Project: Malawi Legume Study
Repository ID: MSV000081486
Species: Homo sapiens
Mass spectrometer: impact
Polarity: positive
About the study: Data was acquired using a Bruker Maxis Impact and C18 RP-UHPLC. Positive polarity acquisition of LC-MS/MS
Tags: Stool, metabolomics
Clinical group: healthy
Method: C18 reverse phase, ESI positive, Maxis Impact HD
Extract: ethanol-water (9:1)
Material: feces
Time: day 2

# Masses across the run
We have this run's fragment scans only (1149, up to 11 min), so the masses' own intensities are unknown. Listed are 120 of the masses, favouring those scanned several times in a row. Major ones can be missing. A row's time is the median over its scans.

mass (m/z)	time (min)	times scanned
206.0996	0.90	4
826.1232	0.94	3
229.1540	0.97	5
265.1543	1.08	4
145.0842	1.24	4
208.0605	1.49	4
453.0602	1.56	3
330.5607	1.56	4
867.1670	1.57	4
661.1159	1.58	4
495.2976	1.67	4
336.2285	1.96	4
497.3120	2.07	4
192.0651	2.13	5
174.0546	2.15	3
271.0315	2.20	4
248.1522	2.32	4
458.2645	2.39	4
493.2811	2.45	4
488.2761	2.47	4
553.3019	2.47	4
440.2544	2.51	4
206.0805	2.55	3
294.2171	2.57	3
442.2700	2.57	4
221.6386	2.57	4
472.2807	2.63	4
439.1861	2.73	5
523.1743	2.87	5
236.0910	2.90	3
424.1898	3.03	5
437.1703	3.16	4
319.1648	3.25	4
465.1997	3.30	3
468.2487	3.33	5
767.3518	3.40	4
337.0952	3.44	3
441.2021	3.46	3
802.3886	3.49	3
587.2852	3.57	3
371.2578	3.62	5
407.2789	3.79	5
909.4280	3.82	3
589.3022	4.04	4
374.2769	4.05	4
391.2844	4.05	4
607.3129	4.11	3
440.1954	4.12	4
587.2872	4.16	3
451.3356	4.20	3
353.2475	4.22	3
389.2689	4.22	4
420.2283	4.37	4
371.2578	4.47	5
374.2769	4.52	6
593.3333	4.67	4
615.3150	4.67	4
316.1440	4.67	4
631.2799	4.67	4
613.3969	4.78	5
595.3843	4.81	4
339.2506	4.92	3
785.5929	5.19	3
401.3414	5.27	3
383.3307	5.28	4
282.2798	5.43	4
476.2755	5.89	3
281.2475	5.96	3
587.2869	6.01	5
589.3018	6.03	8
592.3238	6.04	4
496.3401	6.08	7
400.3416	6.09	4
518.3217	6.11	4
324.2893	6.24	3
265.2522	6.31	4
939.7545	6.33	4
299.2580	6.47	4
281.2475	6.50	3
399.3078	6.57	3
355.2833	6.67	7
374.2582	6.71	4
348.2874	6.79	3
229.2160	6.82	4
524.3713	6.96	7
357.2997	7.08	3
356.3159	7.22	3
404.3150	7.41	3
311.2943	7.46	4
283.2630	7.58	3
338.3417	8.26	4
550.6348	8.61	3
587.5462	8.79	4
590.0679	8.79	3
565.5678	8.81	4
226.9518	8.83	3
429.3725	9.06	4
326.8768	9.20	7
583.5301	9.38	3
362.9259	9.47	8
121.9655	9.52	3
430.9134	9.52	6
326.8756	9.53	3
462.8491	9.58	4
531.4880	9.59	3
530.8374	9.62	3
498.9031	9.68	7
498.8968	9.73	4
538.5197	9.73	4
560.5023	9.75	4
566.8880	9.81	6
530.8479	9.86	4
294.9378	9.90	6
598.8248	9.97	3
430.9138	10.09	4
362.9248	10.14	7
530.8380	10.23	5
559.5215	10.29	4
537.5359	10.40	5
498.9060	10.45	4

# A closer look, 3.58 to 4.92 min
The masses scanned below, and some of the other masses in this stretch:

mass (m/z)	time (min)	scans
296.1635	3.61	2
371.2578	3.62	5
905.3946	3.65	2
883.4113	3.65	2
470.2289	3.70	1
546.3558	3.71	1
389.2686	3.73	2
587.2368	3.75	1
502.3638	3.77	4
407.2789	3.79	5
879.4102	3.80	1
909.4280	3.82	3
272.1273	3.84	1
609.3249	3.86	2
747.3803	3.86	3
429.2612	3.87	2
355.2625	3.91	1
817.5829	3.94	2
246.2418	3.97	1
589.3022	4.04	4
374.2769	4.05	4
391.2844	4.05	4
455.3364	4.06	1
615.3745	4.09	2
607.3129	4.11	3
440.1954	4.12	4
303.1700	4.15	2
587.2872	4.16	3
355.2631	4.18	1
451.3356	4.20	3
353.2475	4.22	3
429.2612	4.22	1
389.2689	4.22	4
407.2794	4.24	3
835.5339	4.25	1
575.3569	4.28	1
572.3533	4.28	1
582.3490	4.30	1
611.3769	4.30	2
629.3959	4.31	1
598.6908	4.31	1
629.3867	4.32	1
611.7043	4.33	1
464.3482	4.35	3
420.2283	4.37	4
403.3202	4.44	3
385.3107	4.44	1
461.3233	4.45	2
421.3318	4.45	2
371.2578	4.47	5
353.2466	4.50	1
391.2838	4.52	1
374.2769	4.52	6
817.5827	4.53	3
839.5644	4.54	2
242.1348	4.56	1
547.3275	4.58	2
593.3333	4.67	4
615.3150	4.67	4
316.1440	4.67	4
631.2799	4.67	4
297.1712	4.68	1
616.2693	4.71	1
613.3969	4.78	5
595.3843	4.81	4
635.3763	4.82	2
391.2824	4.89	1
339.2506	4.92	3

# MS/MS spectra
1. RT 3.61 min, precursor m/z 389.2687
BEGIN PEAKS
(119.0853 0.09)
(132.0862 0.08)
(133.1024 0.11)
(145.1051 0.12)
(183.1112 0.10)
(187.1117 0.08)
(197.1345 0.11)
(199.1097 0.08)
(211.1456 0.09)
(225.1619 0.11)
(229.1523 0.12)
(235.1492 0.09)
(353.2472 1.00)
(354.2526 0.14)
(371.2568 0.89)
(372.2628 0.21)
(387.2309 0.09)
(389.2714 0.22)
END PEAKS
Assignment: Likely formula C24H36O4 ([M+H]+, ion C24H37O4+). Confidence 0.82. Class: Steroids and steroid derivatives.
Candidates, with the chance of each:
3,12-Diketocholanic acid, CC(CCC(=O)O)C1CCC2C3CCC4CC(=O)CCC4(C)C3CC(=O)C12C as [M+H]+ 0.12
3beta,7alpha,12alpha-Trihydroxychol-5-en-24-oic Acid, CC(CCC(=O)O)C1CCC2C3C(O)C=C4CC(O)CCC4(C)C3CC(O)C12C as [M+H-H2O]+ 0.04
other 0.84
Assigned peaks:
119.0853 C9H11+
187.1117 C13H15O+
353.2472 C24H33O2+
371.2568 C24H35O3+
389.2714 C24H37O4+ (precursor)

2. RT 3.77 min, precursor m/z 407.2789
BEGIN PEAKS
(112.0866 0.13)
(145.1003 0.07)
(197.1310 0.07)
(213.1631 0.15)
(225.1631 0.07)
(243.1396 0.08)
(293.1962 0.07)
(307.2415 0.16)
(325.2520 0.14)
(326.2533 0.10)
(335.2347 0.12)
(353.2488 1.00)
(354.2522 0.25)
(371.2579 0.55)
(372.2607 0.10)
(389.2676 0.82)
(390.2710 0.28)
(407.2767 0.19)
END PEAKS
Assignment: The ion is C24H39O5+. This scan alone may not settle the call. Confidence 0.98.
Assigned peaks:
145.1003 C11H13+
213.1631 C16H21+
307.2415 C23H31+
325.2520 C23H33O+
353.2488 C24H33O2+
371.2579 C24H35O3+
389.2676 C24H37O4+
407.2767 C24H39O5+ (precursor)

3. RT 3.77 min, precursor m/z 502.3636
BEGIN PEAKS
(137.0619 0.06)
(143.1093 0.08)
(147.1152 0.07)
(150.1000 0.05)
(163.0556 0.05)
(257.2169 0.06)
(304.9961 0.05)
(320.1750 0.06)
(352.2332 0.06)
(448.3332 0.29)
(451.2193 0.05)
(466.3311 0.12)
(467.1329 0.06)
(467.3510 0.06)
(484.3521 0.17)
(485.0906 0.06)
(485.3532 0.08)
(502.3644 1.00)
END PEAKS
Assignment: Ion formula probably C29H48N3O4+.

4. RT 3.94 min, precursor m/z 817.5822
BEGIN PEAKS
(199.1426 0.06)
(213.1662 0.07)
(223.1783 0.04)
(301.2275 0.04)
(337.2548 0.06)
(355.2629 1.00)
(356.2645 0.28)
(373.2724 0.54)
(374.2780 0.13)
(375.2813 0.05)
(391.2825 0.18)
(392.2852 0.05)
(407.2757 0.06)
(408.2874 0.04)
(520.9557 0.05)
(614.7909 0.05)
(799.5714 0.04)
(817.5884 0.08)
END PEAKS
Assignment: The ion is C48H81O10+. Confidence 1.00.
Assigned peaks:
355.2629 C24H35O2+
373.2724 C24H37O3+
799.5714 C48H79O9+
817.5884 C48H81O10+ (precursor)

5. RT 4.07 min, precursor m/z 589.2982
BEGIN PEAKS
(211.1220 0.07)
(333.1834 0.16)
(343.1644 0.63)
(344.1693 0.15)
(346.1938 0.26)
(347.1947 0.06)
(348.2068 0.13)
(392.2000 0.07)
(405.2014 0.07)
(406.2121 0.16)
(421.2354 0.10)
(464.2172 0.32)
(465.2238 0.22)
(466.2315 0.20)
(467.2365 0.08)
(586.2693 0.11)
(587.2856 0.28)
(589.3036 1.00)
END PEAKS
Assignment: Likely formula C33H40N4O6 ([M+H]+, ion C33H41N4O6+). Confidence 0.95.
Candidates for C33H40N4O6 [M+H]+, with the chance of each:
CC=C1C(=Cc2[nH]c(C=C3N=C(CC4NC(=O)C(CC)=C4C)C(C)=C3CCC(=O)O)c(CCC(=O)O)c2C)NC(=O)C1C (in silico) 0.12
other 0.88
Assigned peaks:
211.1220 C14H15N2+
333.1834 C21H23N3O+•
343.1644 C19H23N2O4+
346.1938 C24H26O2+•
348.2068 C22H26N3O+
392.2000 C28H26NO+
405.2014 C21H29N2O6+
406.2121 C24H28N3O3+
421.2354 C25H31N3O3+•
464.2172 C26H30N3O5+
465.2238 C26H31N3O5+•
589.3036 C33H41N4O6+ (precursor)

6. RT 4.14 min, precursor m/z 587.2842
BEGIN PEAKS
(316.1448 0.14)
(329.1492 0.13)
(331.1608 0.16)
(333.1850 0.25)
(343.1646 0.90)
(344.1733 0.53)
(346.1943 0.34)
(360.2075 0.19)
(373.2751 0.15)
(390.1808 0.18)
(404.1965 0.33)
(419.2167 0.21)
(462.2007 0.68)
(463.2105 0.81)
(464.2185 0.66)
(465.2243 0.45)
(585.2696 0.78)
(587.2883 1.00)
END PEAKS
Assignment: Likely formula C33H38N4O6 ([M+H]+, ion C33H39N4O6+). Confidence 0.94. Class: Tetrapyrroles and derivatives.
Assigned peaks:
316.1448 C20H18N3O+
329.1492 C18H21N2O4+
331.1608 C13H23N4O6+
333.1850 C23H25O2+
343.1646 C19H23N2O4+
344.1733 C19H24N2O4+•
360.2075 C23H26N3O+
390.1808 C23H24N3O3+
404.1965 C24H26N3O3+
419.2167 C22H31N2O6+
462.2007 C26H28N3O5+
463.2105 C28H31O6+
464.2185 C26H30N3O5+
465.2243 C26H31N3O5+•
587.2883 C33H39N4O6+ (precursor)

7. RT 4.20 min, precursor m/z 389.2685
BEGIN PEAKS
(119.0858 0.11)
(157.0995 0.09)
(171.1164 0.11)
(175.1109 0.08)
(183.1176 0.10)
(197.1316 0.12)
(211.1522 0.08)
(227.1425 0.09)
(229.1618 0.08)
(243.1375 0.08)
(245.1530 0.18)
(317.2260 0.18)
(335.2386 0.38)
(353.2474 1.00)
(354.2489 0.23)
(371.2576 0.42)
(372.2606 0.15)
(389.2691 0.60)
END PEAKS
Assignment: [M+H-H2O]+ of C24H38O5; best candidate, uncertain: 7-Ketodeoxycholic acid, CC(CCC(=O)O)C1CCC2C3C(=O)CC4CC(O)CCC4(C)C3CC(O)C12C. Confidence 0.70.
Candidates, with the chance of each:
7-Ketodeoxycholic acid, CC(CCC(=O)O)C1CCC2C3C(=O)CC4CC(O)CCC4(C)C3CC(O)C12C as [M+H-H2O]+ 0.70
CC(CCC(=O)O)C1CCC2C3=CCC4CC(O)CCC4(C)C3=CC(O)C21C as [M+H]+ 0.04
other 0.26
Assigned peaks:
119.0858 C9H11+
171.1164 C13H15+
175.1109 C12H15O+
183.1176 C14H15+
197.1316 C15H17+
227.1425 C16H19O+
243.1375 C16H19O2+
245.1530 C16H21O2+
317.2260 C24H29+
353.2474 C24H33O2+
371.2576 C24H35O3+
389.2691 C24H37O4+ (precursor)

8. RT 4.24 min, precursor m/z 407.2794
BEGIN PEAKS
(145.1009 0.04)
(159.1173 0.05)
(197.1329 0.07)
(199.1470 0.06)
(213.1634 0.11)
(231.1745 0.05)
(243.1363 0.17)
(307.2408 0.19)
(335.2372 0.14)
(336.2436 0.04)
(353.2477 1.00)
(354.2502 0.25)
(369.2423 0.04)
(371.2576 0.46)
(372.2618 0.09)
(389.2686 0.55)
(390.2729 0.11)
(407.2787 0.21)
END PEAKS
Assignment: Appears at about the same time as scan 7, and the two masses fit one molecule, C24H38O5, as [M+H-H2O]+ there and [M+H]+ here. Without that clue: Formula C24H38O5, ion [M+H]+. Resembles 3-alpha-7-beta-12-keto (CC(CCC(=O)O)C1CCC2C3C(O)CC4CC(O)CCC4(C)C3CC(=O)C12C) but not peak for peak; possibly an isomer.
Assigned peaks:
145.1009 C11H13+
159.1173 C12H15+
197.1329 C15H17+
213.1634 C16H21+
231.1745 C16H23O+
307.2408 C23H31+
335.2372 C24H31O+
353.2477 C24H33O2+
371.2576 C24H35O3+
389.2686 C24H37O4+
407.2787 C24H39O5+ (precursor)

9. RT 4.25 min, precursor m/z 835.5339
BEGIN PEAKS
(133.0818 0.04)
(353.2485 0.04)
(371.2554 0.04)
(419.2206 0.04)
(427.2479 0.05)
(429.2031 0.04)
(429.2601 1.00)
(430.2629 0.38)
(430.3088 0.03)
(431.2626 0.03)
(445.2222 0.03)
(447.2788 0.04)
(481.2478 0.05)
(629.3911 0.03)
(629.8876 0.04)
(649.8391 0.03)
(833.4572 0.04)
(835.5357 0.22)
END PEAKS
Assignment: Appears at about the same time as scan 7, and the two masses fit one molecule, C24H38O5, as [M+H-H2O]+ there and [2M+Na]+ here. That would make the ion C48H76NaO10+.
Assigned peaks:
427.2479 C26H35O5+
429.2601 C24H38NaO5+
835.5357 C48H76NaO10+ (precursor)

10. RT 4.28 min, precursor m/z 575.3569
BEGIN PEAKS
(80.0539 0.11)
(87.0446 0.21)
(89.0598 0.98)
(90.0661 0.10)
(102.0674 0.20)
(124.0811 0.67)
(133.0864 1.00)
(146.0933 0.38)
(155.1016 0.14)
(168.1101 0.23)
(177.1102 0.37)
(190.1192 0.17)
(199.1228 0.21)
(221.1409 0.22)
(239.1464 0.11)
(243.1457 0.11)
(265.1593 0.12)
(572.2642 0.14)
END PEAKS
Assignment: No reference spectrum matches. No confident formula. Small ions: 133.0864 C6H13O3+, 89.0598 C4H9O2+, 87.0446 C4H7O2+. Possible markers: 133.0864 (polyethylene glycol unit), 89.0598 (polyethylene glycol unit).

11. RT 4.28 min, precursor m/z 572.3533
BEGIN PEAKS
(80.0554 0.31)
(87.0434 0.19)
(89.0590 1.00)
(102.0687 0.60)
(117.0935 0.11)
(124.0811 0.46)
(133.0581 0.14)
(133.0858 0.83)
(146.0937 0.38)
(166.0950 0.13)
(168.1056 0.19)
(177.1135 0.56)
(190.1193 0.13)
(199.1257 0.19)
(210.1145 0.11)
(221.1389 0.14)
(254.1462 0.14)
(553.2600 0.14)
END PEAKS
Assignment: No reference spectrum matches. No confident formula. Small ions: 133.0858 C6H13O3+, 89.0590 C4H9O2+. Possible markers: 133.0858 (polyethylene glycol unit), 89.0590 (polyethylene glycol unit).

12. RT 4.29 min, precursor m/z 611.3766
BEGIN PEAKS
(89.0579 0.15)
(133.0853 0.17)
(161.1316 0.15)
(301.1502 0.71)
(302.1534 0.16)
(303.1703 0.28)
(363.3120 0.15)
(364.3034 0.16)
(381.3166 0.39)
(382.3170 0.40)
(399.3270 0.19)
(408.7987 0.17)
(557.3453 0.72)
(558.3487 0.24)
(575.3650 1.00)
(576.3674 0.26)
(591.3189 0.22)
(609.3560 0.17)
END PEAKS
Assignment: The ion is C33H55O10+. This scan alone may not settle the call. Much of the strong signal is not assigned to this ion.

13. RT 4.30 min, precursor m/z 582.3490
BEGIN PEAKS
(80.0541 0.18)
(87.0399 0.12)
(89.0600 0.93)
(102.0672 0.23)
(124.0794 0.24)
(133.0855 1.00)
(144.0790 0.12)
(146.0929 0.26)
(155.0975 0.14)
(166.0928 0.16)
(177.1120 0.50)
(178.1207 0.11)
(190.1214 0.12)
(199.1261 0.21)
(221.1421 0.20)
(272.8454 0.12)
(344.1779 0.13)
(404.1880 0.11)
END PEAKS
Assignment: Ion formula probably C27H52NO12+. This scan alone may not settle the call. Confidence 0.79.
Assigned peaks:
89.0600 C4H9O2+
133.0855 C6H13O3+
177.1120 C8H17O4+

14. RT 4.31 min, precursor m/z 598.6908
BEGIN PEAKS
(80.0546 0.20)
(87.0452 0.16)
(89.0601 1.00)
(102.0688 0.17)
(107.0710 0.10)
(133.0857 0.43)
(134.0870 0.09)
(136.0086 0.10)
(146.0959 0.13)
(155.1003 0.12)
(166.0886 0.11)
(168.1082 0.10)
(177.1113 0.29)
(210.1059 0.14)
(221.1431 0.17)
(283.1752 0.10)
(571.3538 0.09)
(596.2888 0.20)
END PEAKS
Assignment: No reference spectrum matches. No confident formula. Small ions: 146.0959 C10H12N+, 133.0857 C6H13O3+, 89.0601 C4H9O2+. Possible markers: 133.0857 (polyethylene glycol unit), 89.0601 (polyethylene glycol unit).

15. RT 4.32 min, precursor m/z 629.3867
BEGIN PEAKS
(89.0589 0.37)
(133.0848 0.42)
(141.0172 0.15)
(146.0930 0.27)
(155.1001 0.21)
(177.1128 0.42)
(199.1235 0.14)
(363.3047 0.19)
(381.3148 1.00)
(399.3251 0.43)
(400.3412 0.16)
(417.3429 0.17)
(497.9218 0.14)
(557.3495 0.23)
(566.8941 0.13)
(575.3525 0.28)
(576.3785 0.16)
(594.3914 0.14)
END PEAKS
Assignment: Ion formula probably C33H57O11+. This scan alone may not settle the call.

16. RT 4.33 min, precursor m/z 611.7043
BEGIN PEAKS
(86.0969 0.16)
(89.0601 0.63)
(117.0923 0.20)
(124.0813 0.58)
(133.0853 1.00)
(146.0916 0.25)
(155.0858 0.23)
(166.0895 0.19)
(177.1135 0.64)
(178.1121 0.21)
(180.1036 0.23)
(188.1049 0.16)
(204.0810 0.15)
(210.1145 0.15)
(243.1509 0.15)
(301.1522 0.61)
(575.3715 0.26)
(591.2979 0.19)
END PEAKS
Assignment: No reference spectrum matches. No confident formula. Small ions: 155.0858 C12H11+, 89.0601 C4H9O2+, 86.0969 C5H12N+. Possible markers: 89.0601 (polyethylene glycol unit), 86.0969 (leucine or isoleucine immonium).

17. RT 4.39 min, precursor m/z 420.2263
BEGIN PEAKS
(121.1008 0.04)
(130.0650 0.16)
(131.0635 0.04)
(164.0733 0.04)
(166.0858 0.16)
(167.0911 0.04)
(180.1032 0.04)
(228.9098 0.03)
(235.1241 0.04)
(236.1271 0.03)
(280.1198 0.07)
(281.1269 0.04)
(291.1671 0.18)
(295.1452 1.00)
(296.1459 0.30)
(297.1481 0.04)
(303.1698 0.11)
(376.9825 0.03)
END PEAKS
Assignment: Ion formula probably C25H30N3O3+. Confidence 0.61.
Assigned peaks:
130.0650 C9H8N+
166.0858 C9H12NO2+
295.1452 C18H19N2O2+
303.1698 C17H23N2O3+

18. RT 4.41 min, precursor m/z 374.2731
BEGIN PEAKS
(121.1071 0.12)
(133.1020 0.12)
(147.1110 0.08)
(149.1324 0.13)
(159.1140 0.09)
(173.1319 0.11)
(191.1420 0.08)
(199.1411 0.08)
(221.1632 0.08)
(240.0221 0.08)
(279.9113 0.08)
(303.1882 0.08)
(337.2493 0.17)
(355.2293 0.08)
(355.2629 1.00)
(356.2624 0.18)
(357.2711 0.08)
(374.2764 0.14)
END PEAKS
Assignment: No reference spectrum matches. No confident formula. Mass differences fit H2O to 356.2624. Small ions: 173.1319 C13H17+, 149.1324 C11H17+.

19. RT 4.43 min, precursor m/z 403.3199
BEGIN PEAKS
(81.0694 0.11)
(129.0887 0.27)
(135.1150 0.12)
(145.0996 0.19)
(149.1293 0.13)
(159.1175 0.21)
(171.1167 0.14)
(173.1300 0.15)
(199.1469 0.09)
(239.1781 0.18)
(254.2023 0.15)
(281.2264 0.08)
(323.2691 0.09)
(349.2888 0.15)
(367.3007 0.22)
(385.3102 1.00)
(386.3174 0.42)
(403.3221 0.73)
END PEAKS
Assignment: The ion is C26H43O3+. This scan alone may not settle the call. Confidence 0.95.
Assigned peaks:
81.0694 C6H9+
159.1175 C12H15+
171.1167 C13H15+
254.2023 C19H26+•
349.2888 C26H37+
367.3007 C26H39O+
385.3102 C26H41O2+
386.3174 C26H42O2+•
403.3221 C26H43O3+ (precursor)

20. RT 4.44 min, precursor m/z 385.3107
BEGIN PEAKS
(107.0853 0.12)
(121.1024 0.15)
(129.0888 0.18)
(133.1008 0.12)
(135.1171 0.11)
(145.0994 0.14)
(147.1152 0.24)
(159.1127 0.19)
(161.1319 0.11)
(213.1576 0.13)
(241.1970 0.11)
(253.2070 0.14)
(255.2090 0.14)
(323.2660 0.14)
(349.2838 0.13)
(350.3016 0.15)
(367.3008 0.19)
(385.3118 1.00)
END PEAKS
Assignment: The ion is C26H41O2+. This scan alone may not settle the call.

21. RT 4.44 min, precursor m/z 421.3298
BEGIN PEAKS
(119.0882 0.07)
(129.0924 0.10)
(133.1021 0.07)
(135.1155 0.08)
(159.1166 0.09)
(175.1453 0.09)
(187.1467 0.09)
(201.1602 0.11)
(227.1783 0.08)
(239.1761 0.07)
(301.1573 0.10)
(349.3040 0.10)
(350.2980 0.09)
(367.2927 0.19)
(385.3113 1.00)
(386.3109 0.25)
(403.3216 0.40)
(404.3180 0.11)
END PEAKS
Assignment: The ion is C26H45O4+. Confidence 0.99. Class: Steroids and steroid derivatives.
Candidates for C26H44O4 [M+H]+, with the chance of each:
Obeticholic acid, CCC1C(O)C2C3CCC(C(C)CCC(=O)O)C3(C)CCC2C2(C)CCC(O)CC12 0.16
CCC1(O)CC2CC(O)CCC2(C)C2CCC3(C)C(C(C)CCC(=O)O)CCC3C21 0.08
CC(CCCC(C)(C)O)C1CCC2C(=CC=C3CC(O)C(O)C(O)C3)CCCC21C 0.07
other 0.69
Assigned peaks:
133.1021 C10H13+
159.1166 C12H15+
385.3113 C26H41O2+
403.3216 C26H43O3+

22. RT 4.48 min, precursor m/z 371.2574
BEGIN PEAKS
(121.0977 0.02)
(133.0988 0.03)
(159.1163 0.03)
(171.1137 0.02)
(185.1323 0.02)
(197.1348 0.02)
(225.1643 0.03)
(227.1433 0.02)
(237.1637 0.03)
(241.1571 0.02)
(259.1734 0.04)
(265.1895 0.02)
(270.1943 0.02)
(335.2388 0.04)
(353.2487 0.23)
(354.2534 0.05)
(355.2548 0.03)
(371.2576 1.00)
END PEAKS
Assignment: The ion is C24H35O3+. Confidence 1.00.
Assigned peaks:
159.1163 C12H15+
185.1323 C14H17+
225.1643 C17H21+
227.1433 C16H19O+
237.1637 C18H21+
353.2487 C24H33O2+
371.2576 C24H35O3+ (precursor)

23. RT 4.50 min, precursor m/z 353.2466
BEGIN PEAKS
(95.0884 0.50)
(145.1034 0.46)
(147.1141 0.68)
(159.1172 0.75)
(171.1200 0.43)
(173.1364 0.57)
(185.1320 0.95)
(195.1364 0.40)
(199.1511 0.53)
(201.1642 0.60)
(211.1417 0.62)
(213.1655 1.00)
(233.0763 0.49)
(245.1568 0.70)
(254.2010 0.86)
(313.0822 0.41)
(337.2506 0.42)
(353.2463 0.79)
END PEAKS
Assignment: Ion formula probably C24H33O2+. Much of the strong signal is not assigned to this ion.

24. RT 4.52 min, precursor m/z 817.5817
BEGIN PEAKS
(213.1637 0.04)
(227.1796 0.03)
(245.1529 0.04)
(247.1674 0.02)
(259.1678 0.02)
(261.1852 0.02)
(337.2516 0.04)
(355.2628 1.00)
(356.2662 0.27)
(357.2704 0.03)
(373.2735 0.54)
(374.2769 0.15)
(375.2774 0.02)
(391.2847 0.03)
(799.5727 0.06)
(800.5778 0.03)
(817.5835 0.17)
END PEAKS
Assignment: The ion is C48H81O10+. Confidence 1.00.
Assigned peaks:
337.2516 C24H33O+
355.2628 C24H35O2+
373.2735 C24H37O3+
799.5727 C48H79O9+
817.5835 C48H81O10+ (precursor)

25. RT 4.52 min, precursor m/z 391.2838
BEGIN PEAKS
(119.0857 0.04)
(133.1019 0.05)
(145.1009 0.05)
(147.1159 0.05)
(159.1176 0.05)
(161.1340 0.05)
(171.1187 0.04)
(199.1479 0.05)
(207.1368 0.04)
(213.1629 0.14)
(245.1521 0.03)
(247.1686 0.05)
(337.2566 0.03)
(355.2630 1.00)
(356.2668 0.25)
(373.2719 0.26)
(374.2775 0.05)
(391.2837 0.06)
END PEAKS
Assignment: Neutral formula C24H40O5 ([M+H-H2O]+); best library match cholic acid, SMILES CC(CCC(=O)O)C1CCC2C3C(O)CC4CC(O)CCC4(C)C3CC(O)C12C. Ambiguous: CC(CCC(=O)O)C1CCC2(O)C3C(O)CC4CC(O)CCC4(C)C3CCC12C fits too.
Assigned peaks:
119.0857 C9H11+
133.1019 C10H13+
145.1009 C11H13+
147.1159 C11H15+
159.1176 C12H15+
199.1479 C15H19+
213.1629 C16H21+
247.1686 C16H23O2+
355.2630 C24H35O2+
391.2837 C24H39O4+ (precursor)

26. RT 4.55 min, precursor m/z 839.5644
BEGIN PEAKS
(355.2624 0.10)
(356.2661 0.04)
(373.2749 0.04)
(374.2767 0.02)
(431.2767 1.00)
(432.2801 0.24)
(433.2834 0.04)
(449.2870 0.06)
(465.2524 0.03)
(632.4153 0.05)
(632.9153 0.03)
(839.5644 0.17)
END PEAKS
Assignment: Elutes with scan 25, and together they fit one molecule, C24H40O5, as [M+H-H2O]+ there and [2M+Na]+ here. The ion is then C48H80NaO10+.
Assigned peaks:
355.2624 C24H35O2+
431.2767 C24H40NaO5+
449.2870 C24H42NaO6+
839.5644 C48H80NaO10+ (precursor)

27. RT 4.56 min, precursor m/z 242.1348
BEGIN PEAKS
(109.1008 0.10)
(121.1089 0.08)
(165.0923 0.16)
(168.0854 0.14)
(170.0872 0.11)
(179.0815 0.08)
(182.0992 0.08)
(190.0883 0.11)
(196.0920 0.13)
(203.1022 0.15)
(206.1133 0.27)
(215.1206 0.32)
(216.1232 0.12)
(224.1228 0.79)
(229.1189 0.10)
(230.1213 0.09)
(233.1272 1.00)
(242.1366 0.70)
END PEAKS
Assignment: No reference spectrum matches. No confident formula. Mass differences fit 2 H2O to 206.1133.

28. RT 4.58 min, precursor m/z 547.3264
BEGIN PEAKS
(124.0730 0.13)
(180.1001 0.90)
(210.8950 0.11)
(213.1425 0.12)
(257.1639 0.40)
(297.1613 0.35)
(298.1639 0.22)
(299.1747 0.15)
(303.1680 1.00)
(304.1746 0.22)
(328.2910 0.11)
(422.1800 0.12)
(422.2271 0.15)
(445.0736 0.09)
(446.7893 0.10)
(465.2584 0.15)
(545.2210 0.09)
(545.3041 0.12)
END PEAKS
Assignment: Ion formula probably C32H43N4O4+. This scan alone may not settle the call.

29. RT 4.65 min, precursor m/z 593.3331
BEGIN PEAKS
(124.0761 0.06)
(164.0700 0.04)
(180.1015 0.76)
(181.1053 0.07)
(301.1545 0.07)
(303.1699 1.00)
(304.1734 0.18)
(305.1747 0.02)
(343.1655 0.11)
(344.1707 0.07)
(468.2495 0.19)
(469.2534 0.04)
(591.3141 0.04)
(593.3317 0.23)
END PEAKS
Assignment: Likely formula C33H44N4O6 ([M+H]+, ion C33H45N4O6+). Confidence 0.99.
Candidates for C33H44N4O6 [M+H]+, with the chance of each:
Urobilinogen, CCC1=C(C)C(Cc2[nH]c(Cc3[nH]c(CC4NC(=O)C(C)=C4CC)c(C)c3CCC(=O)O)c(CCC(=O)O)c2C)NC1=O 0.47
CCC1=C(C)C(Cc2[nH]c(Cc3[nH]c(CC4NC(=O)C(CC)=C4C)c(C)c3CCC(=O)O)c(CCC(=O)O)c2C)NC1=O 0.14
other 0.39
Assigned peaks:
124.0761 C7H10NO+
164.0700 C9H10NO2+
180.1015 C10H14NO2+
301.1545 C17H21N2O3+
303.1699 C17H23N2O3+
343.1655 C19H23N2O4+
468.2495 C26H34N3O5+
593.3317 C33H45N4O6+ (precursor)

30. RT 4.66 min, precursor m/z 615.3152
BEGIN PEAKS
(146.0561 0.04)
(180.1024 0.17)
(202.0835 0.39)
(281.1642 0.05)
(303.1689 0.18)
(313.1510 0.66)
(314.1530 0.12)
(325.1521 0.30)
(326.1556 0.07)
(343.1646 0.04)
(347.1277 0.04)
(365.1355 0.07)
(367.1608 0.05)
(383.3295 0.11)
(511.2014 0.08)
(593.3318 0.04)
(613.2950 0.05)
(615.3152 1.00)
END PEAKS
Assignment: Comes out with scan 29, and the two masses fit one molecule, C33H44N4O6, as [M+H]+ there and [M+Na]+ here. [M+Na]+ of C33H44N4O6; best candidate, uncertain: Urobilinogen, CCC1=C(C)C(Cc2[nH]c(Cc3[nH]c(CC4NC(=O)C(C)=C4CC)c(C)c3CCC(=O)O)c(CCC(=O)O)c2C)NC1=O. Confidence 0.67. Class: Tetrapyrroles and derivatives.
Candidates for C33H44N4O6 [M+Na]+, with the chance of each:
Urobilinogen, CCC1=C(C)C(Cc2[nH]c(Cc3[nH]c(CC4NC(=O)C(C)=C4CC)c(C)c3CCC(=O)O)c(CCC(=O)O)c2C)NC1=O 0.67
CCC1=C(C)C(Cc2[nH]c(Cc3[nH]c(CC4NC(=O)C(CC)=C4C)c(C)c3CCC(=O)O)c(CCC(=O)O)c2C)NC1=O 0.09
other 0.24
Assigned peaks:
146.0561 C4H8N3O3+
180.1024 C10H14NO2+
202.0835 C10H13NNaO2+
281.1642 C18H21N2O+
303.1689 C15H24N2NaO3+
325.1521 C17H22N2NaO3+
343.1646 C19H23N2O4+
347.1277 C22H19O4+
365.1355 C20H22NaO5+
367.1608 C16H23N4O6+
615.3152 C33H44N4NaO6+ (precursor)

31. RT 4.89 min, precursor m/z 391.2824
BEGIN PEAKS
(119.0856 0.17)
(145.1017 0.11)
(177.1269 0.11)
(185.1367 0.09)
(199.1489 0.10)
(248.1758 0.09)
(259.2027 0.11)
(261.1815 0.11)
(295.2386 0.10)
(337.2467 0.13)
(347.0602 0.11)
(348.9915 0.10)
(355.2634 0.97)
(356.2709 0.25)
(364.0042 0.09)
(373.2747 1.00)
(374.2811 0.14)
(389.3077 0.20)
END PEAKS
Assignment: The ion is C24H39O4+. Confidence 0.95.
Assigned peaks:
119.0856 C9H11+
145.1017 C11H13+
177.1269 C12H17O+
199.1489 C15H19+
355.2634 C24H35O2+
356.2709 C24H36O2+•
373.2747 C24H37O3+
374.2811 C24H38O3+•

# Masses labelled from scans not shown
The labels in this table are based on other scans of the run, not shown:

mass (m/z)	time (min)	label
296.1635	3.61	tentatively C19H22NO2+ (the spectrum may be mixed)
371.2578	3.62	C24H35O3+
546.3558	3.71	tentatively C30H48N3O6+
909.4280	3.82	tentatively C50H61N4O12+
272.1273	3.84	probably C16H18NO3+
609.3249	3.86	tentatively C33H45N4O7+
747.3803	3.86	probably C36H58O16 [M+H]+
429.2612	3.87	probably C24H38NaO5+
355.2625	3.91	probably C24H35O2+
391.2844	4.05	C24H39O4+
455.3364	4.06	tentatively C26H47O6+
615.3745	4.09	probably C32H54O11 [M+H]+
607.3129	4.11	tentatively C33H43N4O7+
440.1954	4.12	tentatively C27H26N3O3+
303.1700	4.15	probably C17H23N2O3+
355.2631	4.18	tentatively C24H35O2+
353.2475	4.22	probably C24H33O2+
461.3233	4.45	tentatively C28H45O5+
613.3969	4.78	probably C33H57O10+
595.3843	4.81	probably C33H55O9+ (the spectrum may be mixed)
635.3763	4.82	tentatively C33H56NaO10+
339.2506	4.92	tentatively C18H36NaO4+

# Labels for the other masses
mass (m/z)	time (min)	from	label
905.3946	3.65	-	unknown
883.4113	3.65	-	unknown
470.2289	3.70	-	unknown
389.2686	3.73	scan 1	probably C24H36O4 [M+H]+
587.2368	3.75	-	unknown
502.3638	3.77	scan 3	tentatively C29H48N3O4+
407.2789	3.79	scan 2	probably C24H39O5+
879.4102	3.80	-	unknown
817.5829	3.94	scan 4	C48H81O10+
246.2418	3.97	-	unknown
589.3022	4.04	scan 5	probably C33H40N4O6 [M+H]+
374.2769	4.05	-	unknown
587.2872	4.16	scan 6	probably C33H38N4O6 [M+H]+
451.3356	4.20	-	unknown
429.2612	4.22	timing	probably [M+Na]+ of the molecule that gives 407.2794 (tentatively 3-alpha-7-beta-12-keto or an isomer)
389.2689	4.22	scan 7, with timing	tentatively 7-Ketodeoxycholic acid, C24H38O5 [M+H-H2O]+, though it may just be [M+H-H2O]+ of the molecule that gives 407.2794 (tentatively 3-alpha-7-beta-12-keto or an isomer)
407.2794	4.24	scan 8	tentatively 3-alpha-7-beta-12-keto or an isomer, C24H38O5 [M+H]+
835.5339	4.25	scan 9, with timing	probably [2M+Na]+ of the molecule that gives 407.2794 (tentatively 3-alpha-7-beta-12-keto or an isomer)
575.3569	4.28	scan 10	unknown
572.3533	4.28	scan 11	unknown
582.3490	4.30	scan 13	tentatively C27H52NO12+
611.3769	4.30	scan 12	probably C33H55O10+ (the spectrum may be mixed)
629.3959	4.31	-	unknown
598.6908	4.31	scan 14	unknown
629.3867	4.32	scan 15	tentatively C33H57O11+
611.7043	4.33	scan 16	unknown
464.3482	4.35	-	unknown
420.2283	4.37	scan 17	tentatively C25H30N3O3+
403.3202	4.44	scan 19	probably C26H43O3+
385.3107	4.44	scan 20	probably C26H41O2+
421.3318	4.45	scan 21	C26H45O4+
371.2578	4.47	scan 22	C24H35O3+
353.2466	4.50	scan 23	tentatively C24H33O2+ (the spectrum may be mixed)
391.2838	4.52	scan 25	putatively cholic acid or an isomer, C24H40O5 [M+H-H2O]+
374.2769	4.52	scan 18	unknown
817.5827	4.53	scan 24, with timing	probably [2M+H]+ of the molecule that gives 391.2838 (putatively cholic acid or an isomer)
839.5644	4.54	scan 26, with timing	probably [2M+Na]+ of the molecule that gives 391.2838 (putatively cholic acid or an isomer)
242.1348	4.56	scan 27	unknown
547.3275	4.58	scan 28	tentatively C32H43N4O4+
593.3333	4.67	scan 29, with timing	probably [M+H]+ of the molecule that gives 615.3150 (tentatively Urobilinogen)
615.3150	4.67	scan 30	tentatively Urobilinogen, C33H44N4O6 [M+Na]+
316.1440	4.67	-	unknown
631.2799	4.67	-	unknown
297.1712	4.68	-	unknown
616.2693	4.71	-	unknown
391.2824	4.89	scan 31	C24H39O4+

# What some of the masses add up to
- At 4.24 min, 3 masses probably come from one molecule, tentatively 3-alpha-7-beta-12-keto or an isomer (C24H38O5): 407.2794 [M+H]+, 429.2612 [M+Na]+ and 835.5339 [2M+Na]+.
- At 4.52 min, 3 masses probably come from one molecule, putatively cholic acid or an isomer (C24H40O5): 391.2838 [M+H-H2O]+, 817.5827 [2M+H]+ and 839.5644 [2M+Na]+.
- At 4.67 min, 2 masses probably come from one molecule, tentatively Urobilinogen (C33H44N4O6): 615.3150 [M+Na]+ and 593.3333 [M+H]+.